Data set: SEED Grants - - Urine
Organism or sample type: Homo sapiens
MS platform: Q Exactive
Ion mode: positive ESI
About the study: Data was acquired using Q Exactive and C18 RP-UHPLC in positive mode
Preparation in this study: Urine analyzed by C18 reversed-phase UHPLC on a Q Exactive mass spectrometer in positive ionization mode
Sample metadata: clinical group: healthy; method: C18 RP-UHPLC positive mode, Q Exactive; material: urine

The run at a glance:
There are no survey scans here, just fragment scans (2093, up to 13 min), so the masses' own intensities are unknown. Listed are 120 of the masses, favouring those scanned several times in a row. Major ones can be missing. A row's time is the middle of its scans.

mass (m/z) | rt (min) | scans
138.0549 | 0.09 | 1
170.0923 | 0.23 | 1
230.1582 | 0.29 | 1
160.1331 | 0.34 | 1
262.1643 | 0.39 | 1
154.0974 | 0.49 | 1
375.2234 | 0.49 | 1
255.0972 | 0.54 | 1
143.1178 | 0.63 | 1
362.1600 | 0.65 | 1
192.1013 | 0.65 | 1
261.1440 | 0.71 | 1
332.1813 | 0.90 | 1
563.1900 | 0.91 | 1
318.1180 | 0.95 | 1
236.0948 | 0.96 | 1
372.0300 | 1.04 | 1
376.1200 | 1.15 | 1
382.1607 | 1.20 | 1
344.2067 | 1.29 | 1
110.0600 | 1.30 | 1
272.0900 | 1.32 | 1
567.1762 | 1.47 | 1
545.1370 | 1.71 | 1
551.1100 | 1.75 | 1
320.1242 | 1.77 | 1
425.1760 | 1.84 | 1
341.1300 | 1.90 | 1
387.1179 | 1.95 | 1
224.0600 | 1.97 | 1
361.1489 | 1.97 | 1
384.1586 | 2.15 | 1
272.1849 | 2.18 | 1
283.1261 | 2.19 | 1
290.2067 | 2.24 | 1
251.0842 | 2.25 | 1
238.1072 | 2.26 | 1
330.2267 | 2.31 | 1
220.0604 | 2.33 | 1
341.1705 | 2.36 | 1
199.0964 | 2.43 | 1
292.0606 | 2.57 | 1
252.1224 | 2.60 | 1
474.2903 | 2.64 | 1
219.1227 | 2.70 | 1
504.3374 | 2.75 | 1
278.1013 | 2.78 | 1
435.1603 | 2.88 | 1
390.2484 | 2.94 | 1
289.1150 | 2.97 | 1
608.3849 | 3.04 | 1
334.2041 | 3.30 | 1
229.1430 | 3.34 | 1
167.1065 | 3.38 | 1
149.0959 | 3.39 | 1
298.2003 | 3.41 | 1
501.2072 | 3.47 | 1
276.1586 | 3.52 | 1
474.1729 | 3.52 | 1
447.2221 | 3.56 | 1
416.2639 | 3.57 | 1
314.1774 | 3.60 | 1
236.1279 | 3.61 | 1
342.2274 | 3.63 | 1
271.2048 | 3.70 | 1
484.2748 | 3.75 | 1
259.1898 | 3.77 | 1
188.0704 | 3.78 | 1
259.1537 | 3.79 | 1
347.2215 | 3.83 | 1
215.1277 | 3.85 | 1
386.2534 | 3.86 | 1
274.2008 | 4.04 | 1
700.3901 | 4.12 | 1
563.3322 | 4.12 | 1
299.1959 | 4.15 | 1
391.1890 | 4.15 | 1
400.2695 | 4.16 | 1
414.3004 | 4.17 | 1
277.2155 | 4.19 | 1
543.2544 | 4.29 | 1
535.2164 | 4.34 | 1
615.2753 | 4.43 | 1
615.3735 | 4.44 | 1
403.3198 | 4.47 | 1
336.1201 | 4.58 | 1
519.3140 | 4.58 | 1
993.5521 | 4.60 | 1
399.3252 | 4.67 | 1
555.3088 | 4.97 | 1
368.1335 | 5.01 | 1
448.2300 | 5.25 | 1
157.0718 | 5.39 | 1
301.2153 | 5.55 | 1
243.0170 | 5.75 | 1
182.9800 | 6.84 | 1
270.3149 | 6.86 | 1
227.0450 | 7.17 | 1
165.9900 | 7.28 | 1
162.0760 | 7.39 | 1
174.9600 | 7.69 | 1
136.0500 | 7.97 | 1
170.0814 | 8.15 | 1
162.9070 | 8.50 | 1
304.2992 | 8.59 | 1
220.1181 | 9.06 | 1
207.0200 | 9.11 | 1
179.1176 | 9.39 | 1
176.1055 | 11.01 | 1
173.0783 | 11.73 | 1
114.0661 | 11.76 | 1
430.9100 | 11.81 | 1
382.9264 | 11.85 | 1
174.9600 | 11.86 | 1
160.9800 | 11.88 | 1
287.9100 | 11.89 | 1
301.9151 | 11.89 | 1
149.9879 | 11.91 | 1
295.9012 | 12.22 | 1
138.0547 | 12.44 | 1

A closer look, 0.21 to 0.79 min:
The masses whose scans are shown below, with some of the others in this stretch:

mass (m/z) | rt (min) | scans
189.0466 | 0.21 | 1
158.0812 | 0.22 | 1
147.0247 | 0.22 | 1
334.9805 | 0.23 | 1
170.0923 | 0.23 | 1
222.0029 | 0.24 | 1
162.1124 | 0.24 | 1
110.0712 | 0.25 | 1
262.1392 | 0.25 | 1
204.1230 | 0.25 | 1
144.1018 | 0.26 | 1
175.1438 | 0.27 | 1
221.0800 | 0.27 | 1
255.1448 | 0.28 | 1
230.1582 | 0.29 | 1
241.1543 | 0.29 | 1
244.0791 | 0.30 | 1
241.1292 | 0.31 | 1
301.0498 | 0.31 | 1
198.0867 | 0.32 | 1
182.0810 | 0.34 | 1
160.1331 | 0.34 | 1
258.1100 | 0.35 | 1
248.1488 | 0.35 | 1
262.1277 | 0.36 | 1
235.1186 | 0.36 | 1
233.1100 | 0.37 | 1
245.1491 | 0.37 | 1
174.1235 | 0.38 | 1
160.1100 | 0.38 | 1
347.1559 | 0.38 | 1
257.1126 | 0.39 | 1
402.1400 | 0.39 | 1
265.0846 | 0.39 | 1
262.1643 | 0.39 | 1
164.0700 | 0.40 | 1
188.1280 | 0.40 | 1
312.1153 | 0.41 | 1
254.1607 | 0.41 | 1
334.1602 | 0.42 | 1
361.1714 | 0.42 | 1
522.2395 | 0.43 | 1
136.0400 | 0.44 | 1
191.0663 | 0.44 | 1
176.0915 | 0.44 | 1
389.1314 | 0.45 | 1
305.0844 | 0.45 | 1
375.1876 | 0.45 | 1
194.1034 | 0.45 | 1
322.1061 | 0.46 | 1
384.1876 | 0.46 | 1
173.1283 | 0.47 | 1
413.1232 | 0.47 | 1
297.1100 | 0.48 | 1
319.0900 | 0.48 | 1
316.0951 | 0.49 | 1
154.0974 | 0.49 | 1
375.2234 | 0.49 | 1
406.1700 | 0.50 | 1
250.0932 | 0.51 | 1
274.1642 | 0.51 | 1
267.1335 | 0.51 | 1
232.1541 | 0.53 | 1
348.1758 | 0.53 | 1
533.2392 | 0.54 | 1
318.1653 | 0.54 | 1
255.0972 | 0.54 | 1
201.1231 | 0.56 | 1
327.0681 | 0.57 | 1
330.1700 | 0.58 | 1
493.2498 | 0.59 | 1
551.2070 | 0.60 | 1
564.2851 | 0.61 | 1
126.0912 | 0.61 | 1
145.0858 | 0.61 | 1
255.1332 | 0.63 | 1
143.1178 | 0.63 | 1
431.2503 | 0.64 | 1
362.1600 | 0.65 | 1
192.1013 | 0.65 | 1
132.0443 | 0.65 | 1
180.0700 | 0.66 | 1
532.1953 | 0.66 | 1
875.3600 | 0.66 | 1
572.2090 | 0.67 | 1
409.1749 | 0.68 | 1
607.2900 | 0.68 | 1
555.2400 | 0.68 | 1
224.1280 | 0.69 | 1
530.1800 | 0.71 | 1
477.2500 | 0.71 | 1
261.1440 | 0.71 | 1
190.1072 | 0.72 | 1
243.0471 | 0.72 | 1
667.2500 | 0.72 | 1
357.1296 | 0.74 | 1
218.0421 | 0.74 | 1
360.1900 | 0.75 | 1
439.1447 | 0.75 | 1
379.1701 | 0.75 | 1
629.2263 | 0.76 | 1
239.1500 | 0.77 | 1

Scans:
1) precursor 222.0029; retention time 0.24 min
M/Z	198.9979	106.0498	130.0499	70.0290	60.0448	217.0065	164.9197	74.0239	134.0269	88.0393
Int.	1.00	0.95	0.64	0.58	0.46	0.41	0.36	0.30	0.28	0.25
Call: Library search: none. No confident formula. Small ions: 70.0290 C3H4NO+.

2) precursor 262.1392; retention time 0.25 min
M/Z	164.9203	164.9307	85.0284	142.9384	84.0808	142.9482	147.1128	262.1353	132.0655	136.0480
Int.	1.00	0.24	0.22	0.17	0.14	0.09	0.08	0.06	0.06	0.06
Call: Tentative composition C10H20N3O5+. This ion alone may not settle the call. Some main peaks are unassigned, so the spectrum may be mixed.

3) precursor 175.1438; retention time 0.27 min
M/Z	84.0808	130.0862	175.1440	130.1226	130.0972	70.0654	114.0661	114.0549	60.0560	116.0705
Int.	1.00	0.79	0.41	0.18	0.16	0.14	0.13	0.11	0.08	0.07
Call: Ion C8H19N2O2+, likely [M+H]+ of C8H18N2O2; structure open. Likely class: Carboxylic acids and derivatives.
Peak assignments:
70.0654 C4H8N+
84.0808 C5H10N+ (C3H9NO2 lost)
116.0705 C5H10NO2+ (C3H9N lost)
130.0862 C6H12NO2+ (C2H7N lost)
130.1226 C7H16NO+ (CH3NO lost)
175.1440 precursor

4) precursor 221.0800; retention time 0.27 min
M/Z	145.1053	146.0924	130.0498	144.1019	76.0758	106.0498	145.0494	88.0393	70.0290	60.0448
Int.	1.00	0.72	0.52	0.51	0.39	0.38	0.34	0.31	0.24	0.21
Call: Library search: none. No confident formula. Small ions: 144.1019 C7H14NO2+, 88.0393 C3H6NO2+, 76.0758 C3H10NO+, 70.0290 C3H4NO+, 60.0448 C2H6NO+.

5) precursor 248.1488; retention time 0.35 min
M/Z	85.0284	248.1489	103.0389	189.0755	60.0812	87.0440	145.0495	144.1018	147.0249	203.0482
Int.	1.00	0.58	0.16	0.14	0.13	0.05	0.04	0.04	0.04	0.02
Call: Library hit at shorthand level: CAR 4:0;O | C11H21NO5 | [M+H]+. Belongs to acylcarnitine.
Peak assignments:
60.0812 C3H10N+
85.0284 C4H5O2+
103.0389 C4H7O3+
144.1018 C7H14NO2+
189.0755 C8H13O5+ (C3H9N lost)
248.1489 precursor

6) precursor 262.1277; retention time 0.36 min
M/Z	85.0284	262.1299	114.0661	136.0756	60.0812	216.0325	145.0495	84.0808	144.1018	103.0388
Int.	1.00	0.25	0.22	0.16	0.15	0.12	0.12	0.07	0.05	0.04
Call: acylcarnitine; CAR 4:1;O2; C11H19NO6; [M+H]+. Only the carbons, unsaturation and extra oxygens of the chain are known.
Peak assignments:
60.0812 C3H10N+
84.0808 C5H10N+
85.0284 C4H5O2+
136.0756 C8H10NO+
144.1018 C7H14NO2+
145.0495 C6H9O4+
262.1299 precursor

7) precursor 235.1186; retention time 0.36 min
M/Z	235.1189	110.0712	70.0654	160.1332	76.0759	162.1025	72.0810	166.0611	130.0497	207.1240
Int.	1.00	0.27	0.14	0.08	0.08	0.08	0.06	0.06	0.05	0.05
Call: [M+H]+ of C11H14N4O2: Cyclo(his-pro), O=C1C(Cc2cnc[nH]2)N=C(O)C2CCCN12. Likely class: Carboxylic acids and derivatives.
Peak assignments:
70.0654 C4H8N+ pyrrolinium (proline/pyrrolidine immonium)
72.0810 C4H10N+
76.0759 C3H10NO+
110.0712 C5H8N3+ histidine immonium
162.1025 C9H12N3+ (C2H3NO2 lost)
166.0611 C7H8N3O2+ (C4H7N lost)
207.1240 C10H15N4O+ (CO lost)
235.1189 precursor
Candidates for C11H14N4O2 [M+H]+, with the chance of each:
Cyclo(his-pro), O=C1C(Cc2cnc[nH]2)N=C(O)C2CCCN12: 100%
something else: 0%

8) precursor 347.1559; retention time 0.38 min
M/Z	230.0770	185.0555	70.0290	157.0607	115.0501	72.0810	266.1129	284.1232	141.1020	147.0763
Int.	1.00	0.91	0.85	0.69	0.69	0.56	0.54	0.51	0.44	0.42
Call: Ion C13H23N4O7+, likely [M+H]+ of C13H22N4O7; structure open.
Peak assignments:
70.0290 C3H4NO+
72.0810 C4H10N+
115.0501 C4H7N2O2+
141.1020 C7H13N2O+
147.0763 C5H11N2O3+
157.0607 C6H9N2O3+
185.0555 C7H9N2O4+
230.0770 C8H12N3O5+
266.1129 C12H16N3O4+
284.1232 C12H18N3O5+ (CH5NO2 lost)

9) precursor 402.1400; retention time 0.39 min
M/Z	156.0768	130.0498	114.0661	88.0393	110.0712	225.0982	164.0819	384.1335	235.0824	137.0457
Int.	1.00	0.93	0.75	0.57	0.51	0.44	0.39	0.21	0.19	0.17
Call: Tentative composition C18H20N5O6+.
Peak assignments:
88.0393 C3H6NO2+
110.0712 C5H8N3+
114.0661 C4H8N3O+
130.0498 C5H8NO3+
137.0457 C5H5N4O+
156.0768 C6H10N3O2+
164.0819 C8H10N3O+
225.0982 C9H13N4O3+
235.0824 C10H11N4O3+

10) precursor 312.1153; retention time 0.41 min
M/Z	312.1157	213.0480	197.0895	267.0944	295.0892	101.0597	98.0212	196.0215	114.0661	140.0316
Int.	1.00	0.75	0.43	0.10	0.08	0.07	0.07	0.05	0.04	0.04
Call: Ion C11H19N3NaO6+, likely [M+Na]+ of C11H19N3O6; structure open. This ion alone may not settle the call.
Peak assignments:
98.0212 C2H5NNaO2+
101.0597 C5H9O2+
114.0661 C4H8N3O+
140.0316 C4H7NNaO3+
196.0215 C6H7NNaO5+
197.0895 C7H14N2NaO3+
213.0480 C6H10N2NaO5+ (C5H9NO lost)
267.0944 C10H16N2NaO5+ (CH3NO lost)
295.0892 C11H16N2NaO6+ (NH3 lost)
312.1157 precursor

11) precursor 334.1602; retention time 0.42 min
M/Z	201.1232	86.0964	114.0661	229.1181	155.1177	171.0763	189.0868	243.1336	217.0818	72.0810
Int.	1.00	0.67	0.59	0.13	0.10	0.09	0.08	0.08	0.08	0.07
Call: Ion C13H24N3O7+, likely [M+H]+ of C13H23N3O7; structure open.
Peak assignments:
72.0810 C4H10N+
86.0964 C5H12N+
114.0661 C4H8N3O+
155.1177 C8H15N2O+
171.0763 C7H11N2O3+
189.0868 C7H13N2O4+
201.1232 C9H17N2O3+
217.0818 C8H13N2O5+
229.1181 C10H17N2O4+
243.1336 C11H19N2O4+ (C2H5NO3 lost)

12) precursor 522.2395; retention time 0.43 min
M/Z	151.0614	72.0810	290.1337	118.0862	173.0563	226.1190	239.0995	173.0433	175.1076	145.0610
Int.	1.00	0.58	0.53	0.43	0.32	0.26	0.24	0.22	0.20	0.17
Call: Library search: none. No confident formula. Small ions: 145.0610 C5H9N2O3+, 118.0862 C5H12NO2+, 72.0810 C4H10N+.

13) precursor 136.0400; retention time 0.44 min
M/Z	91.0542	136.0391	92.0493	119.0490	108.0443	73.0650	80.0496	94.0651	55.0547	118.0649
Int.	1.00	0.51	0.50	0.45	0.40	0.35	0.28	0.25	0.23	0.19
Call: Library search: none. No confident formula. Neutral losses: CO to 108.0443, CO2 to 92.0493. Small ions: 92.0493 C6H6N+, 80.0496 C5H6N+, 73.0650 C4H9O+.

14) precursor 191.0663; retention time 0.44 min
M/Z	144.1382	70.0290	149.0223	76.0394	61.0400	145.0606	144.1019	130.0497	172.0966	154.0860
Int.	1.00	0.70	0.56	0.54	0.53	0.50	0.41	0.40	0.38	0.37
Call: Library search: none. No confident formula. Neutral losses: CH2O2 to 145.0606. Small ions: 145.0606 C5H9N2O3+, 130.0497 C5H8NO3+, 76.0394 C2H6NO2+, 70.0290 C3H4NO+.

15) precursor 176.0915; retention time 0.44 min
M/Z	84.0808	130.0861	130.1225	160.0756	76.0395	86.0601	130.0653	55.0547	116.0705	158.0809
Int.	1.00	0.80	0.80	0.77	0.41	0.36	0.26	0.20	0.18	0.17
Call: Ion C7H14NO4+, likely [M+H]+ of C7H13NO4; structure open. Likely class: Carboxylic acids and derivatives.
Peak assignments:
55.0547 C4H7+
76.0395 C2H6NO2+
84.0808 C5H10N+ (C2H4O4 lost)
86.0601 C4H8NO+ (C3H6O3 lost)
116.0705 C5H10NO2+ (C2H4O2 lost)
130.0861 C6H12NO2+ (CH2O2 lost)
158.0809 C7H12NO3+ (H2O lost)

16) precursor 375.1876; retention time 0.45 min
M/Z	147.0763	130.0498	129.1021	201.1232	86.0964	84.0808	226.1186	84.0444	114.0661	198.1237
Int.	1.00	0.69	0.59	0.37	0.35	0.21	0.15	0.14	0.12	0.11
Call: Ion C15H27N4O7+, likely [M+H]+ of C15H26N4O7; structure open.
Peak assignments:
84.0444 C4H6NO+
84.0808 C5H10N+
86.0964 C5H12N+
114.0661 C4H8N3O+
129.1021 C6H13N2O+
130.0498 C5H8NO3+
147.0763 C5H11N2O3+
198.1237 C9H16N3O2+
201.1232 C9H17N2O3+
226.1186 C10H16N3O3+

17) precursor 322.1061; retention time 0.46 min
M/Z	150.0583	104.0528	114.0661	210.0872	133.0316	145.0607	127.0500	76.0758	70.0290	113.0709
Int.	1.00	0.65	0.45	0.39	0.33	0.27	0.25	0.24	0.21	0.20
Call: Ion C11H20N3O6S+, likely [M+H]+ of C11H19N3O6S; structure open.
Peak assignments:
70.0290 C3H4NO+
76.0758 C3H10NO+
104.0528 C4H10NS+
113.0709 C5H9N2O+
114.0661 C4H8N3O+
127.0500 C5H7N2O2+
133.0316 C5H9O2S+
145.0607 C5H9N2O3+
150.0583 C5H12NO2S+
210.0872 C9H12N3O3+
Candidates for C11H19N3O6S [M+H]+, with the chance of each:
Asp-Gly-Met, CSCCC(NC(=O)CNC(=O)C(N)CC(=O)O)C(=O)O: 10%
something else: 90%

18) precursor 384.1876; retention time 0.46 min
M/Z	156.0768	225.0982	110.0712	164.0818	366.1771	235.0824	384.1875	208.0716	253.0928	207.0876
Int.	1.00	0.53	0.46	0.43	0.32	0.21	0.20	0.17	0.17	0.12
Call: [M+H]+ of C16H25N5O6; a weak lead is CC(C)CC(NC(=O)C(Cc1cnc[nH]1)NC(=O)C(N)CC(=O)O)C(=O)O or something close to it.
Peak assignments:
110.0712 C5H8N3+
156.0768 C6H10N3O2+
164.0818 C8H10N3O+
207.0876 C9H11N4O2+
208.0716 C9H10N3O3+
225.0982 C9H13N4O3+
235.0824 C10H11N4O3+
253.0928 C10H13N4O4+
366.1771 C16H24N5O5+ (H2O lost)
384.1875 precursor

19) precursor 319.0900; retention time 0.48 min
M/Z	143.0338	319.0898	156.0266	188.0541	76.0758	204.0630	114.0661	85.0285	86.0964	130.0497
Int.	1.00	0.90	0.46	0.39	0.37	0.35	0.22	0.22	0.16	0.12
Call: Ion C13H16N2NaO6+, likely [M+Na]+ of C13H16N2O6; structure open. This ion alone may not settle the call.
Peak assignments:
76.0758 C3H10NO+
85.0285 C4H5O2+
86.0964 C5H12N+
130.0497 C5H8NO3+
143.0338 C6H7O4+
156.0266 C4H7NNaO4+
204.0630 C9H11NNaO3+
319.0898 precursor

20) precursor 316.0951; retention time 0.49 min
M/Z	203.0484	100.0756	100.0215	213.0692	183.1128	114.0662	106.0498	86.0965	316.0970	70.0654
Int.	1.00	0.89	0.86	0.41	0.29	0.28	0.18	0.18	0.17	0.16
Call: Tentative composition C12H18N3O5S+.
Peak assignments:
70.0654 C4H8N+
86.0965 C5H12N+
100.0215 C4H6NS+
100.0756 C5H10NO+
106.0498 C3H8NO3+
114.0662 C4H8N3O+
183.1128 C9H15N2O2+
203.0484 C7H11N2O3S+
213.0692 C9H13N2O2S+
316.0970 precursor

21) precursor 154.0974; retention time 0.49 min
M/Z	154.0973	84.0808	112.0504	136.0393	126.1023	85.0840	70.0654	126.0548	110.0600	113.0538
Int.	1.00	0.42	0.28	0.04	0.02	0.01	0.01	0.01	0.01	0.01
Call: Ion C7H12N3O+, likely [M+H]+ of C7H11N3O; structure open.
Peak assignments:
84.0808 C5H10N+ (C2H2N2O lost)
112.0504 C4H6N3O+ (C3H6 lost)
126.1023 C6H12N3+ (CO lost)
154.0973 precursor

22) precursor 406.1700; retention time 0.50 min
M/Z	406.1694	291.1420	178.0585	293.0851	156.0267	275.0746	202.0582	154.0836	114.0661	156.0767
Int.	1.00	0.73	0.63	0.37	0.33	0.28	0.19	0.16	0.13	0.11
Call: Appears at about the same time as scan 18, and the two masses fit one molecule, C16H25N5O6, as [M+H]+ there and [M+Na]+ here. So this ion is probably C16H25N5NaO6+.
Peak assignments:
114.0661 C4H8N3O+
154.0836 C6H13NNaO2+
156.0267 C4H7NNaO4+
156.0767 C6H10N3O2+
178.0585 C6H9N3NaO2+
202.0582 C8H9N3NaO2+
275.0746 C10H12N4NaO4+
291.1420 C12H20N4NaO3+
293.0851 C10H14N4NaO5+
406.1694 precursor
Candidates for C16H25N5O6 [M+Na]+, with the chance of each:
CC(C)CC(NC(=O)C(Cc1cnc[nH]1)NC(=O)C(N)CC(=O)O)C(=O)O: 8%
COC(=O)C(NC(=O)C(Cc1cnc[nH]1)NC(=O)C(N)CC(=O)O)C(C)C (in silico): 4%
something else: 88%

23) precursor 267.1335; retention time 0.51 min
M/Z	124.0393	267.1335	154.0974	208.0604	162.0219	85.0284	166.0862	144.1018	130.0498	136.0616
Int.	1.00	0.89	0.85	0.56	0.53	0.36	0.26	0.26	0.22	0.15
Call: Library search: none. No confident formula. Neutral losses: C3H9N to 208.0604. Small ions: 144.1018 C7H14NO2+, 130.0498 C5H8NO3+, 124.0393 C6H6NO2+, 85.0284 C4H5O2+.

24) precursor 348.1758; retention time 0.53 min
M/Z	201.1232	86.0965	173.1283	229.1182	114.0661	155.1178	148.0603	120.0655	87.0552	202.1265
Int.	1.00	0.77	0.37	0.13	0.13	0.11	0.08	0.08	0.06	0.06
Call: Ion C14H26N3O7+, likely [M+H]+ of C14H25N3O7; structure open. Likely class: Polypeptides.
Peak assignments:
86.0965 C5H12N+
87.0552 C3H7N2O+
114.0661 C4H8N3O+
120.0655 C4H10NO3+
148.0603 C5H10NO4+
155.1178 C8H15N2O+
173.1283 C8H17N2O2+
201.1232 C9H17N2O3+
229.1182 C10H17N2O4+
Candidates for C14H25N3O7 [M+H]+, with the chance of each:
Leu-Ser-Glu, CC(C)CC(N)C(=O)NC(CO)C(=O)NC(CCC(=O)O)C(=O)O: 17%
something else: 83%

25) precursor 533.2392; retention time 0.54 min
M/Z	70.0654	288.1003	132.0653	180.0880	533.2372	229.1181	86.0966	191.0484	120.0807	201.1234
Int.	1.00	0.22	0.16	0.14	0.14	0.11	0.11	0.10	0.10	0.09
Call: Ion C21H37N6O8S+, likely [M+H]+ of C21H36N6O8S; structure open. Likely class: Polypeptides.
Peak assignments:
70.0654 C4H8N+
86.0966 C5H12N+
120.0807 C8H10N+
132.0653 C5H10NO3+
180.0880 C7H10N5O+
201.1234 C9H17N2O3+
229.1181 C10H17N2O4+
533.2372 precursor

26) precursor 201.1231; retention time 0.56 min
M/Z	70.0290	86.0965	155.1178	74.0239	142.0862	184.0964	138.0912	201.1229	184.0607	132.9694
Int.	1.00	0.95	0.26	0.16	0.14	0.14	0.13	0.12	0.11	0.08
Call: Composition C9H17N2O3+; not identified further. Likely class: Carboxylic acids and derivatives.
Peak assignments:
70.0290 C3H4NO+
74.0239 C2H4NO2+
86.0965 C5H12N+
138.0912 C8H12NO+ (CH5NO2 lost)
142.0862 C7H12NO2+ (C2H5NO lost)
155.1178 C8H15N2O+ (CH2O2 lost)
184.0964 C9H14NO3+ (NH3 lost)
201.1229 precursor

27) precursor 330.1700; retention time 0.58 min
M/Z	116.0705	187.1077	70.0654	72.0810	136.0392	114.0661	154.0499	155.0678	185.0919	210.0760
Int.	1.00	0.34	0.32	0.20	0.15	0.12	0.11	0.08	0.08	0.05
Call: Ion C19H24NO4+, likely [M+H]+ of C19H23NO4; structure open.
Peak assignments:
70.0654 C4H8N+
72.0810 C4H10N+
116.0705 C5H10NO2+
136.0392 C7H6NO2+
154.0499 C7H8NO3+
210.0760 C10H12NO4+

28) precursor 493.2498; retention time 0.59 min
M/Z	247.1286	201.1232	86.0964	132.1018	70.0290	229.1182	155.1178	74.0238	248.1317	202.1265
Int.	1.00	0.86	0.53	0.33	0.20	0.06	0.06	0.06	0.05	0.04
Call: Ion C20H37N4O10+, likely [2M+H]+ of C10H18N2O5; structure open. This ion alone may not settle the call.
Peak assignments:
70.0290 C3H4NO+
74.0238 C2H4NO2+
86.0964 C5H12N+
132.1018 C6H14NO2+
155.1178 C8H15N2O+
201.1232 C9H17N2O3+
229.1182 C10H17N2O4+
247.1286 C10H19N2O5+

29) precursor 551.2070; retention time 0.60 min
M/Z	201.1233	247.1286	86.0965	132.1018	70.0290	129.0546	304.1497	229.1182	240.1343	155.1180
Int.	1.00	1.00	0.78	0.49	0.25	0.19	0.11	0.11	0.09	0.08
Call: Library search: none. No confident formula. Small ions: 155.1180 C8H15N2O+, 132.1018 C6H14NO2+, 129.0546 C6H9O3+, 86.0965 C5H12N+, 70.0290 C3H4NO+. Possible markers: 86.0965 (leucine or isoleucine immonium).

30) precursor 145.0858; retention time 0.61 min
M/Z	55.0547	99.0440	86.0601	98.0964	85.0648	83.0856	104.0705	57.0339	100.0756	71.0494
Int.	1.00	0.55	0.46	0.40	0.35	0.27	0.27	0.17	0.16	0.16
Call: Composition C7H13O3+; not identified further.
Peak assignments:
55.0547 C4H7+ (C3H6O3 lost)
57.0339 C3H5O+ (C4H8O2 lost)
71.0494 C4H7O+ (C3H6O2 lost)
83.0856 C6H11+ (CH2O3 lost)
85.0648 C5H9O+ (C2H4O2 lost)
99.0440 C5H7O2+ (C2H6O lost)

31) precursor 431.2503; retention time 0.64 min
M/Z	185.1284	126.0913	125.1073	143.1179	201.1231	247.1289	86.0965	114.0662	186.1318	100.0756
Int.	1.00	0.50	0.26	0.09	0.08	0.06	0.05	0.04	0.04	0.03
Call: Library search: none. No confident formula. Small ions: 143.1179 C7H15N2O+, 126.0913 C7H12NO+, 125.1073 C7H13N2+.

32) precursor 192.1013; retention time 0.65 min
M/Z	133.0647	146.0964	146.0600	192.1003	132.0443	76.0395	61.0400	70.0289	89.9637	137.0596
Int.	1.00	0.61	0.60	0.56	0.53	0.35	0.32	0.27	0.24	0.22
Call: Composition C11H14NO2+; not identified further.
Peak assignments:
70.0289 C3H4NO+
76.0395 C2H6NO2+
132.0443 C8H6NO+ (C3H8O lost)
133.0647 C9H9O+ (C2H5NO lost)
137.0596 C8H9O2+ (C3H5N lost)
146.0600 C9H8NO+ (C2H6O lost)
146.0964 C10H12N+ (CH2O2 lost)
192.1003 precursor

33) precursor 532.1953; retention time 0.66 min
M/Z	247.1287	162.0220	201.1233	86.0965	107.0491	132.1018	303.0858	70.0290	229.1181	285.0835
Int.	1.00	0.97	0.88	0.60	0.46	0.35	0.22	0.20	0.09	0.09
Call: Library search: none. Tentative formulas, best first: C22H34N3O10S+, score 0.12. Small ions: 132.1018 C6H14NO2+, 107.0491 C7H7O+, 86.0965 C5H12N+, 70.0290 C3H4NO+. Possible markers: 86.0965 (leucine or isoleucine immonium).

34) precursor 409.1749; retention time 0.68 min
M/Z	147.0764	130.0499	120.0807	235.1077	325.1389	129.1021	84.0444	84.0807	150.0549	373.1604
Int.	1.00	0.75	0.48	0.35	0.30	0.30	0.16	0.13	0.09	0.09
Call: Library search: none. Tentative formulas, best first: C23H25N2O5+, score 0.57. If right, neutral C23H24N2O5, [M+H]+. Under C23H25N2O5+: assigned product ions: 235.1077 C12H15N2O3+, 150.0549 C8H8NO2+, 147.0764 C5H11N2O3+, 130.0499 C5H8NO3+, 129.1021 C6H13N2O+, 120.0807 C8H10N+, 84.0807 C5H10N+, 84.0444 C4H6NO+.

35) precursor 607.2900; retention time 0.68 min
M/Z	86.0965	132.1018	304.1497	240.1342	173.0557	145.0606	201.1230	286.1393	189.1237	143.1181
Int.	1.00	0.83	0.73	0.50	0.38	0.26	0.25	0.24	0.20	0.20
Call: The ion at 304.1497 would be the monomer if this is a proton-bound dimer. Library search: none. No confident formula. Small ions: 173.0557 C6H9N2O4+, 145.0606 C5H9N2O3+, 143.1181 C7H15N2O+, 86.0965 C5H12N+. Possible markers: 86.0965 (leucine or isoleucine immonium).

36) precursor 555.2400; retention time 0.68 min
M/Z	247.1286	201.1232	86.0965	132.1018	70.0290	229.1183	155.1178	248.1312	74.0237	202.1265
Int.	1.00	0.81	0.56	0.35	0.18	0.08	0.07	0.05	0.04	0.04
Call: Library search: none. Tentative formulas, best first: C22H39N2O14+, score 0.17. Small ions: 86.0965 C5H12N+, 70.0290 C3H4NO+. Possible markers: 86.0965 (leucine or isoleucine immonium).

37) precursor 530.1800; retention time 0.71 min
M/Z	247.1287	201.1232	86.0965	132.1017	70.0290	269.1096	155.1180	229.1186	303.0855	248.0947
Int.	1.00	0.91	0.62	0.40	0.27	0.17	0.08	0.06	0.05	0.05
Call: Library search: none. Tentative formulas, best first: C22H32N3O10S+, score 0.09. Small ions: 155.1180 C8H15N2O+, 86.0965 C5H12N+, 70.0290 C3H4NO+. Possible markers: 86.0965 (leucine or isoleucine immonium).

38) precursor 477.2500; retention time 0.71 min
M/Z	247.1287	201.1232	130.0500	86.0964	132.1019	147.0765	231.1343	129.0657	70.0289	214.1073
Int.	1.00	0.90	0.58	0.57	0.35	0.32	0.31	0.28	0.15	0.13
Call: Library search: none. Tentative formulas, best first: C25H38N2O5P+, score 0.28. Small ions: 147.0765 C5H11N2O3+, 132.1019 C6H14NO2+, 130.0500 C5H8NO3+, 129.0657 C5H9N2O2+, 86.0964 C5H12N+, 70.0289 C3H4NO+. Possible markers: 86.0964 (leucine or isoleucine immonium).

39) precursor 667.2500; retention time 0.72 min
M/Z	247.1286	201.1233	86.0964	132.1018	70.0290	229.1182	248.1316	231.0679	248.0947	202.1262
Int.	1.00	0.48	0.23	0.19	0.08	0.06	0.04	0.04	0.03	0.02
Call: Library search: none. Tentative formulas, best first: C34H39N2O12+, score 0.08. Small ions: 86.0964 C5H12N+, 70.0290 C3H4NO+. Possible markers: 86.0964 (leucine or isoleucine immonium).

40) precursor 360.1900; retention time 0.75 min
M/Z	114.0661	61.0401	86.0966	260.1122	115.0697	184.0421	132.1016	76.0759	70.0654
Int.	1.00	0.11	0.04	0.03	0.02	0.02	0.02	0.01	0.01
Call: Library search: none. Tentative formulas, best first: C19H26N3O4+, score 0.08.

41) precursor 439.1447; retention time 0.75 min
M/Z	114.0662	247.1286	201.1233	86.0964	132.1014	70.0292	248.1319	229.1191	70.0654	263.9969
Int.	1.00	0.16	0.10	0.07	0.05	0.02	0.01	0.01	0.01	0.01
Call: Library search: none. Tentative formulas, best first: C18H23N4O9+, score 0.24. Small ions: 86.0964 C5H12N+.

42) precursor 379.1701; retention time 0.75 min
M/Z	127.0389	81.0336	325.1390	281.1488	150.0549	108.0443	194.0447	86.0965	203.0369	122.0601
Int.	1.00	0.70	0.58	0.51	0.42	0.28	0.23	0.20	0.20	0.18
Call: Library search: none. No confident formula. Neutral losses: 3 H2O to 325.1390. Small ions: 122.0601 C7H8NO+, 108.0443 C6H6NO+, 86.0965 C5H12N+, 81.0336 C5H5O+. Possible markers: 86.0965 (leucine or isoleucine immonium).

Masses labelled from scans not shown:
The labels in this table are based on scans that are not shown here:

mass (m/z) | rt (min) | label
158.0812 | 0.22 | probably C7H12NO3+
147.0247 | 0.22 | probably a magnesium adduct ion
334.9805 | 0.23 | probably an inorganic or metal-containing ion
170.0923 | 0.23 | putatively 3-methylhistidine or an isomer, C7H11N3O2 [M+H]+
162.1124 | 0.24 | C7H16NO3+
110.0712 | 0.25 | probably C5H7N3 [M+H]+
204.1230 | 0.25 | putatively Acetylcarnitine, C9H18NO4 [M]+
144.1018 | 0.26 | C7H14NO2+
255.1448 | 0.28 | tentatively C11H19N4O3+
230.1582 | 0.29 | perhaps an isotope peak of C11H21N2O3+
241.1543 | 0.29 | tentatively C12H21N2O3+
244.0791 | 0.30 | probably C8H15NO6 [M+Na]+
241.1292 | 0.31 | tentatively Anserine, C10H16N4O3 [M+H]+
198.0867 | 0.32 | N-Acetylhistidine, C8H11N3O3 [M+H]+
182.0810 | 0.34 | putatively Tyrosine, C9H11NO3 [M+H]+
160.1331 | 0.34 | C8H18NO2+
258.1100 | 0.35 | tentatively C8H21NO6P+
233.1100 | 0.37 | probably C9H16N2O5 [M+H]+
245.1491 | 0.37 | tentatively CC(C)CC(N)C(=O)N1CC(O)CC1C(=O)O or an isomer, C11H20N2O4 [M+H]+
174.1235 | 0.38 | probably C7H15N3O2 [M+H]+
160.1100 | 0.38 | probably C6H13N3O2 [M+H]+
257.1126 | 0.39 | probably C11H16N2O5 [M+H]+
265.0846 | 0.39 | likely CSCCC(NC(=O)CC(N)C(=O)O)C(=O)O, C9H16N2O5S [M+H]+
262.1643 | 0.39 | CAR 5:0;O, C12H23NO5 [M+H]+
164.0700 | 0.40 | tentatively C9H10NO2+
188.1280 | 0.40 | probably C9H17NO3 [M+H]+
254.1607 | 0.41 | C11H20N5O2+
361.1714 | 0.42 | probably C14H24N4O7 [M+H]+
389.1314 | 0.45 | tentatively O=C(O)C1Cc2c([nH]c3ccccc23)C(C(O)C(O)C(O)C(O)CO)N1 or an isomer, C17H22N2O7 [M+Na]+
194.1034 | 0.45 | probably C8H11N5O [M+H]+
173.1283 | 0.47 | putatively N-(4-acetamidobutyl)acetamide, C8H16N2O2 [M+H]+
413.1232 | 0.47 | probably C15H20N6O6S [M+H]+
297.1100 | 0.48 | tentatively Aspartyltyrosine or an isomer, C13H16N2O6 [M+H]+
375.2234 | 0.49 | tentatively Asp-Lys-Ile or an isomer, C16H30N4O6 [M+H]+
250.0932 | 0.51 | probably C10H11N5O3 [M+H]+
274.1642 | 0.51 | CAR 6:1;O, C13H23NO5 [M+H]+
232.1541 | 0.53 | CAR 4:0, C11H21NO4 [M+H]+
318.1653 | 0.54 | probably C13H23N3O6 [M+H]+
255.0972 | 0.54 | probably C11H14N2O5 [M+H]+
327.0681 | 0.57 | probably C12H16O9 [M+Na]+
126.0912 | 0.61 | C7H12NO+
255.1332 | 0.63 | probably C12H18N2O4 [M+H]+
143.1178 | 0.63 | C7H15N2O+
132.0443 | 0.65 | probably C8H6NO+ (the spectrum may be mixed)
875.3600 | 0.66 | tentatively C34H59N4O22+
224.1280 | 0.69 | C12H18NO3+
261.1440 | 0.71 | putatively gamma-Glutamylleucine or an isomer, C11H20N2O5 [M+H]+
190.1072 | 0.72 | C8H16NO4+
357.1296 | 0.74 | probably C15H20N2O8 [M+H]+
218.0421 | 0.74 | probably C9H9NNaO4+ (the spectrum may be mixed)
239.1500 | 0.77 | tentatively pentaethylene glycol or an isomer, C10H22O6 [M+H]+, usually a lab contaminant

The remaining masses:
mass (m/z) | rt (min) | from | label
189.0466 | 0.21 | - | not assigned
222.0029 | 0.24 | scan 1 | not assigned
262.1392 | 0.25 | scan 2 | tentatively C10H20N3O5+ (the spectrum may be mixed)
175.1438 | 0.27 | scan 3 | probably C8H18N2O2 [M+H]+
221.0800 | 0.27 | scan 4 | not assigned
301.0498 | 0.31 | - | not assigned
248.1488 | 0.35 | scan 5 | putatively CAR 4:0;O, C11H21NO5 [M+H]+
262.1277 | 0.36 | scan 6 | CAR 4:1;O2, C11H19NO6 [M+H]+
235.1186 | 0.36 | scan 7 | Cyclo(his-pro), C11H14N4O2 [M+H]+
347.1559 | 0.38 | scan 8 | probably C13H22N4O7 [M+H]+
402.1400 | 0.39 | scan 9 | tentatively C18H20N5O6+
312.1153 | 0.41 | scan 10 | probably C11H19N3O6 [M+Na]+
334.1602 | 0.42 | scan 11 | probably C13H23N3O7 [M+H]+
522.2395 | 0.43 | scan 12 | not assigned
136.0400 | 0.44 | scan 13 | not assigned
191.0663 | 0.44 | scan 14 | not assigned
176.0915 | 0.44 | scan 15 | probably C7H13NO4 [M+H]+
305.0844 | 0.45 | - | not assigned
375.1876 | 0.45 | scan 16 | probably C15H26N4O7 [M+H]+
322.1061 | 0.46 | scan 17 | probably C11H19N3O6S [M+H]+
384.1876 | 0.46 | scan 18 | tentatively CC(C)CC(NC(=O)C(Cc1cnc[nH]1)NC(=O)C(N)CC(=O)O)C(=O)O or an isomer, C16H25N5O6 [M+H]+
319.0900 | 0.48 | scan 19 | probably C13H16N2O6 [M+Na]+
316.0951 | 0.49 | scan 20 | tentatively C12H18N3O5S+
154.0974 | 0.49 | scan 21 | probably C7H11N3O [M+H]+
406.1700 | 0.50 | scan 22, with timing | probably [M+Na]+ of the molecule that gives 384.1876 (C16H25N5O6)
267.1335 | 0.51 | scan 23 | not assigned
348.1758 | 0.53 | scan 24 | probably C14H25N3O7 [M+H]+
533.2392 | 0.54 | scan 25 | probably C21H36N6O8S [M+H]+
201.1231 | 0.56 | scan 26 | C9H17N2O3+
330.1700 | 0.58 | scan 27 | probably C19H23NO4 [M+H]+
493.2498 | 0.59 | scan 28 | probably C10H18N2O5 [2M+H]+
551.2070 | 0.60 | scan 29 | not assigned
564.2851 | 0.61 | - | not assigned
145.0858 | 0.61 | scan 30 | C7H13O3+
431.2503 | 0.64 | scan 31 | not assigned
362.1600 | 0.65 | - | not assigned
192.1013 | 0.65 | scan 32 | C11H14NO2+
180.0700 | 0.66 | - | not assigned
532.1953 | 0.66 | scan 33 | not assigned
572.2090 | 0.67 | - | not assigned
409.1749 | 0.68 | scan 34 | not assigned
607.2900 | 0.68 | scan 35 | not assigned
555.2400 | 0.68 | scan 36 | not assigned
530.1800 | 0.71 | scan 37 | not assigned
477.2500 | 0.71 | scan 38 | not assigned
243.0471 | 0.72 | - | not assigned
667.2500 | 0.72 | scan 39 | not assigned
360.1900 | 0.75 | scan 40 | not assigned
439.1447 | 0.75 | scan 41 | not assigned
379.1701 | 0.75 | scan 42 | not assigned
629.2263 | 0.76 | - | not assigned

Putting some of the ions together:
- At 0.46 min, 2 masses probably come from one molecule, tentatively CC(C)CC(NC(=O)C(Cc1cnc[nH]1)NC(=O)C(N)CC(=O)O)C(=O)O or an isomer (C16H25N5O6): 384.1876 [M+H]+ and 406.1700 [M+Na]+.